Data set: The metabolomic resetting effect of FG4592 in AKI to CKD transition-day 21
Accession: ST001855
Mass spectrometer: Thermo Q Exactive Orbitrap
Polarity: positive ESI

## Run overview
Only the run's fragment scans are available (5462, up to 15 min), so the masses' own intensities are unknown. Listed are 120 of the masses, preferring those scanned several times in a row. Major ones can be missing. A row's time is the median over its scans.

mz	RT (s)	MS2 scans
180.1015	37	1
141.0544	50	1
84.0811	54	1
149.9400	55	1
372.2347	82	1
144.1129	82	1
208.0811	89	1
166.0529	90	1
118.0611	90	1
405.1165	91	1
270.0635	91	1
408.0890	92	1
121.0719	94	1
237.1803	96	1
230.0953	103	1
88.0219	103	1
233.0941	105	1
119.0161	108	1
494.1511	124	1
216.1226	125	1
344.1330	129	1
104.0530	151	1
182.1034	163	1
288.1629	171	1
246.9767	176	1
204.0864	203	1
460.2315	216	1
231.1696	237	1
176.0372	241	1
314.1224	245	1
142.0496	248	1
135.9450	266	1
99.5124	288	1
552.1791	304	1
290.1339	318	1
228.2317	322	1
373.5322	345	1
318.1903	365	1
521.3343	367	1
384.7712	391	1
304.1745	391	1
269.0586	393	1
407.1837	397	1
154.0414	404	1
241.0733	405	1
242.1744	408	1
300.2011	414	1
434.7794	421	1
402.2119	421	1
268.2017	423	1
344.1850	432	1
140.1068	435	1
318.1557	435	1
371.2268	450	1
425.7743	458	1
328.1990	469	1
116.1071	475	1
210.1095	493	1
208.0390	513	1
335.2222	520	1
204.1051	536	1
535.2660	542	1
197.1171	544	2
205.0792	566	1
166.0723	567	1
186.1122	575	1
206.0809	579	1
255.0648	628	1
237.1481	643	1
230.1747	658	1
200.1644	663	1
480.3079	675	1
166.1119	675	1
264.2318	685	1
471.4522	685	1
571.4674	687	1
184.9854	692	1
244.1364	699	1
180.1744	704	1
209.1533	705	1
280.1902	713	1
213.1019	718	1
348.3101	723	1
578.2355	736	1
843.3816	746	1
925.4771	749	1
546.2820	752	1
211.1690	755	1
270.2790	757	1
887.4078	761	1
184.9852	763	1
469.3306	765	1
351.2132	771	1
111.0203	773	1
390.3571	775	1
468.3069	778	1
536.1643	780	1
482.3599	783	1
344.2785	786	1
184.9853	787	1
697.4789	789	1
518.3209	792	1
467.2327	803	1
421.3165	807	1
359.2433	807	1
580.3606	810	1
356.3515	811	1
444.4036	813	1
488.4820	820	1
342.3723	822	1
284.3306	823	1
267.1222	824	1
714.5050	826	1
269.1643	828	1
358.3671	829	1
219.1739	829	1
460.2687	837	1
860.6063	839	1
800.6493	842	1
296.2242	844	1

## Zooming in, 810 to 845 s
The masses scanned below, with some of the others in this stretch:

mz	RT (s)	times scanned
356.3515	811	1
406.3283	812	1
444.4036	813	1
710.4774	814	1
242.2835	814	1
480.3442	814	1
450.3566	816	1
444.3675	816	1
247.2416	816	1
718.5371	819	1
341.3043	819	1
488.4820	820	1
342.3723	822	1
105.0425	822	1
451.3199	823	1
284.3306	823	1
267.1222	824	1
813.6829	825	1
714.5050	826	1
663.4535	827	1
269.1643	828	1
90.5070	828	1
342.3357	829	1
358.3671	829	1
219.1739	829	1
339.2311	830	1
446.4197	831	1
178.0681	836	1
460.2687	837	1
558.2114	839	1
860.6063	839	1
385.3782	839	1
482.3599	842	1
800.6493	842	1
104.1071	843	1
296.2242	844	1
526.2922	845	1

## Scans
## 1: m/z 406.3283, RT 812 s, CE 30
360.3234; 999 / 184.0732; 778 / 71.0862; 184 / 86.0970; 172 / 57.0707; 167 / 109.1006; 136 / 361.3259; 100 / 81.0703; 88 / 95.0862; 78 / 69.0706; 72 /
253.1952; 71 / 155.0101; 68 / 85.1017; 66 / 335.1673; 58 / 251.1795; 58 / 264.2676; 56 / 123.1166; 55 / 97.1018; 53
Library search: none. Candidate ion formulas, none certain: C23H45NNaO3+ 0.18. Precursor loses CH2O2 to 360.3234. By mass alone: 123.1166 C9H15+, 95.0862 C7H11+, 86.0970 C5H12N+, 85.1017 C6H13+, 81.0703 C6H9+.

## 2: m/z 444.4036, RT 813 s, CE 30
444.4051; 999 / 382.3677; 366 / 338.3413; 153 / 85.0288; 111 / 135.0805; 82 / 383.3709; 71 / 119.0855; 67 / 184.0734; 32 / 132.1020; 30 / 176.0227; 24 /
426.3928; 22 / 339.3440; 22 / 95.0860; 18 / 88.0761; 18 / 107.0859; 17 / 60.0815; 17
Best ion formula, uncertain: C26H54NO4+. This ion alone may not settle the call.
Peak formulas, by exact mass: m/z 444.4051 C26H54NO4+ (precursor); m/z 382.3677 C24H48NO2+ (C2H6O2 lost); m/z 338.3413 C22H44NO+ (C4H10O3 lost); m/z 135.0805 C9H11O+; m/z 132.1020 C6H14NO2+; m/z 119.0855 C9H11+; m/z 107.0859 C8H11+; m/z 95.0860 C7H11+; m/z 88.0761 C4H10NO+; m/z 85.0288 C4H5O2+; m/z 60.0815 C3H10N+

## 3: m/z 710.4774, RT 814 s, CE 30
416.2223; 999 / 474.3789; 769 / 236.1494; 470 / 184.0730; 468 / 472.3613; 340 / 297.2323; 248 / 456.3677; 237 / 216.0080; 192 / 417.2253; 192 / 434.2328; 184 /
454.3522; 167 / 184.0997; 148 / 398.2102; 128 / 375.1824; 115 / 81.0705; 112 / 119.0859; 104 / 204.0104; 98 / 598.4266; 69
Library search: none. Formula: undetermined. By mass alone: 119.0859 C9H11+.

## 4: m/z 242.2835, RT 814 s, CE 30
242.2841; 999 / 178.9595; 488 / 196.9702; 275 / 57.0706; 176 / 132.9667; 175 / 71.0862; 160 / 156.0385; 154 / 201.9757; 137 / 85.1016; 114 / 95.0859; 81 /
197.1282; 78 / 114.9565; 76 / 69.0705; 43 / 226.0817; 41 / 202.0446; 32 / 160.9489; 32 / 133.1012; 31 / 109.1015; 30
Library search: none. Formula: undetermined. By mass alone: 85.1016 C6H13+.

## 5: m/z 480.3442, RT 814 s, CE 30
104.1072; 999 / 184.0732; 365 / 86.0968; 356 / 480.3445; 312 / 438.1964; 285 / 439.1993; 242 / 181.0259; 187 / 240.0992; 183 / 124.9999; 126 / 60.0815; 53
Ion C24H51NO6P+, likely [M+H]+ of C24H50NO6P; structure open.
Peak formulas, by exact mass: m/z 480.3445 C24H51NO6P+ (precursor); m/z 240.0992 C8H19NO5P+; m/z 184.0732 C5H15NO4P+; m/z 181.0259 C5H10O5P+; m/z 124.9999 C2H6O4P+; m/z 104.1072 C5H14NO+; m/z 86.0968 C5H12N+; m/z 60.0815 C3H10N+

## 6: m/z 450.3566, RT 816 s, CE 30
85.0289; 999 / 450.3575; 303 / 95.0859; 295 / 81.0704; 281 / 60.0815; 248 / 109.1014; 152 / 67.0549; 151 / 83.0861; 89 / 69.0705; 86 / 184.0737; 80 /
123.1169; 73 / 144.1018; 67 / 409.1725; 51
Level 3: CAR 20:3 | C27H47NO4 | [M+H]+.
Peak formulas, by exact mass: m/z 450.3575 C27H48NO4+ (precursor); m/z 144.1018 C7H14NO2+; m/z 123.1169 C9H15+; m/z 109.1014 C8H13+; m/z 95.0859 C7H11+; m/z 85.0289 C4H5O2+; m/z 83.0861 C6H11+; m/z 81.0704 C6H9+; m/z 69.0705 C5H9+; m/z 67.0549 C5H7+; m/z 60.0815 C3H10N+

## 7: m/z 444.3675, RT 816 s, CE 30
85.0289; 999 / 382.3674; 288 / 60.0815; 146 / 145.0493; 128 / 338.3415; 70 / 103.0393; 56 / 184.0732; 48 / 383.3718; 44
Fragments are those of a acylcarnitine. Mass fits CAR 18:0;O, C25H49NO5, as [M+H]+. The places of the oxygens and of any double bond are not determined.
Peak formulas, by exact mass: m/z 382.3674 C24H48NO2+ (CH2O3 lost); m/z 338.3415 C22H44NO+ (C3H6O4 lost); m/z 145.0493 C6H9O4+; m/z 103.0393 C4H7O3+; m/z 85.0289 C4H5O2+; m/z 60.0815 C3H10N+

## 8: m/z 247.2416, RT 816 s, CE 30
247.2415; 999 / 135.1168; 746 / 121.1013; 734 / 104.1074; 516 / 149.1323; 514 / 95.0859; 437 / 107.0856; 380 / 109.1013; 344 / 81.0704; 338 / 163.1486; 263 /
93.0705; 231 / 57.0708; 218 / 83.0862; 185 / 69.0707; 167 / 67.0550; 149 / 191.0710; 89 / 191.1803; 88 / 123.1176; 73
Ion formula C18H31+; adduct and structure open.
Peak formulas, by exact mass: m/z 247.2415 C18H31+ (precursor); m/z 191.1803 C14H23+ (C4H8 lost); m/z 163.1486 C12H19+ (C6H12 lost); m/z 149.1323 C11H17+ (C7H14 lost); m/z 135.1168 C10H15+ (C8H16 lost); m/z 123.1176 C9H15+ (C9H16 lost); m/z 121.1013 C9H13+ (C9H18 lost); m/z 109.1013 C8H13+ (C10H18 lost); m/z 107.0856 C8H11+ (C10H20 lost); m/z 95.0859 C7H11+ (C11H20 lost); m/z 93.0705 C7H9+ (C11H22 lost); m/z 83.0862 C6H11+ (C12H20 lost); m/z 81.0704 C6H9+ (C12H22 lost); m/z 69.0707 C5H9+ (C13H22 lost); m/z 67.0550 C5H7+ (C13H24 lost); m/z 57.0708 C4H9+ (C14H22 lost)

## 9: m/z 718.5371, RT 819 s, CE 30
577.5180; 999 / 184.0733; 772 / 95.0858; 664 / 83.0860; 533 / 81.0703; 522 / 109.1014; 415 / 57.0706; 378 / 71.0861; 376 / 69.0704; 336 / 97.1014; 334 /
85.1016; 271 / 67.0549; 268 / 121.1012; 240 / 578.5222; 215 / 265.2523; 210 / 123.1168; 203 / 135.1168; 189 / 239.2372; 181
Ion formula C39H77NO8P+; adduct and structure open. Likely class: Glycerophospholipids.
Peak formulas, by exact mass: m/z 265.2523 C18H33O+; m/z 239.2372 C16H31O+; m/z 184.0733 C5H15NO4P+; m/z 135.1168 C10H15+; m/z 123.1168 C9H15+; m/z 121.1012 C9H13+; m/z 109.1014 C8H13+; m/z 97.1014 C7H13+; m/z 95.0858 C7H11+; m/z 85.1016 C6H13+; m/z 83.0860 C6H11+; m/z 81.0703 C6H9+; m/z 71.0861 C5H11+; m/z 69.0704 C5H9+; m/z 67.0549 C5H7+; m/z 57.0706 C4H9+

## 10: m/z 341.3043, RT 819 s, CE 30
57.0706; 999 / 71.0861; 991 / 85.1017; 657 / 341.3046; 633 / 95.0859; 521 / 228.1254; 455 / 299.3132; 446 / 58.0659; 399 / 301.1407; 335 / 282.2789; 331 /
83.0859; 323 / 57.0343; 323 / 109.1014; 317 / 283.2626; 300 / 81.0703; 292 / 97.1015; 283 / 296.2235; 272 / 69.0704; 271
Likely the lipid MG 18:0 (C21H42O4, [M+H-H2O]+). The spectrum may be mixed.
Peak formulas, by exact mass: m/z 341.3046 C21H41O3+ (precursor); m/z 283.2626 C18H35O2+ (C3H6O lost); m/z 109.1014 C8H13+; m/z 97.1015 C7H13+; m/z 95.0859 C7H11+; m/z 85.1017 C6H13+; m/z 83.0859 C6H11+; m/z 81.0703 C6H9+; m/z 71.0861 C5H11+; m/z 69.0704 C5H9+; m/z 57.0706 C4H9+; m/z 57.0343 C3H5O+

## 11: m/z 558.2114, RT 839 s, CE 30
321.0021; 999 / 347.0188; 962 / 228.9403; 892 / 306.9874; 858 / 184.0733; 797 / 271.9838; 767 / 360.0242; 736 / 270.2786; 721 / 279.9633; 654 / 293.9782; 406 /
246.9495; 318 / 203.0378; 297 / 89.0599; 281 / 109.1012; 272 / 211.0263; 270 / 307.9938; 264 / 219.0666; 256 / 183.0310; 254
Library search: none. Formula: undetermined. By mass alone: 109.1012 C8H13+, 89.0599 C4H9O2+. Possible markers: 89.0599 (polyethylene glycol unit).

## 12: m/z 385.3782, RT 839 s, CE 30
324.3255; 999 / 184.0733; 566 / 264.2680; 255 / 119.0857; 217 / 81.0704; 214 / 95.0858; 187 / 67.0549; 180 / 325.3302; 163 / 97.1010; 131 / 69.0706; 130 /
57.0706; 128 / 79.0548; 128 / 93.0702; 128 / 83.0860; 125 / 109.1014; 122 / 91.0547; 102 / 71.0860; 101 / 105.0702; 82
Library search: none. Formula: undetermined. By mass alone: 119.0857 C9H11+, 109.1014 C8H13+, 105.0702 C8H9+, 97.1010 C7H13+, 95.0858 C7H11+, 93.0702 C7H9+, 91.0547 C7H7+, 83.0860 C6H11+, 81.0704 C6H9+, 79.0548 C6H7+, 71.0860 C5H11+.

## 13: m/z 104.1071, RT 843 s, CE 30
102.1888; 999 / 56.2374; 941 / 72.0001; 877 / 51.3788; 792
Ion formula C5H14NO+; adduct and structure open. A better scan would help confirm this. Some main peaks are unassigned, so the spectrum may be mixed.

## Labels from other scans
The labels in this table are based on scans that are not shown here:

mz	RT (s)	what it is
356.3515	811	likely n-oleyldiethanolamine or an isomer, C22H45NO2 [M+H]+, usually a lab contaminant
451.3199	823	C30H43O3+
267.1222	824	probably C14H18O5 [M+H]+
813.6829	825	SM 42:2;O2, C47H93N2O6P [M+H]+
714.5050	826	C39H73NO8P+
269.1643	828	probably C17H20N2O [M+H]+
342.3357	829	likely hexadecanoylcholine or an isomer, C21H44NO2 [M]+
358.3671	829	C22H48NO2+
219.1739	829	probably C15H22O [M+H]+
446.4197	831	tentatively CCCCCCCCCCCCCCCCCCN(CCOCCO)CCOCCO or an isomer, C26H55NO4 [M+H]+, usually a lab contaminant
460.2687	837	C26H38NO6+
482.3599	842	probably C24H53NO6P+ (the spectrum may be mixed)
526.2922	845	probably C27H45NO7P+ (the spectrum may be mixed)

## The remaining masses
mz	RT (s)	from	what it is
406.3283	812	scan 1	unknown
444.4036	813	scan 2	tentatively C26H54NO4+
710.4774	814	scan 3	unknown
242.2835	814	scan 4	unknown
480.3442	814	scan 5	probably C24H50NO6P [M+H]+
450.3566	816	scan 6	CAR 20:3, C27H47NO4 [M+H]+
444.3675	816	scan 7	CAR 18:0;O, C25H49NO5 [M+H]+
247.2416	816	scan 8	C18H31+
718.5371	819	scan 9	C39H77NO8P+
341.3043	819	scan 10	likely MG 18:0, C21H42O4 [M+H-H2O]+ (the spectrum may be mixed)
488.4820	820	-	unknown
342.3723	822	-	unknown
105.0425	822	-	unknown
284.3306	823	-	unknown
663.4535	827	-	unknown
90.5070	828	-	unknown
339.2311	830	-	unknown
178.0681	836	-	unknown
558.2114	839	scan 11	unknown
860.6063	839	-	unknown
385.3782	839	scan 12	unknown
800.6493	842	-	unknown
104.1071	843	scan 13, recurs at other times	probably C5H14NO+ (the spectrum may be mixed) (perhaps background, or a peak's tail)
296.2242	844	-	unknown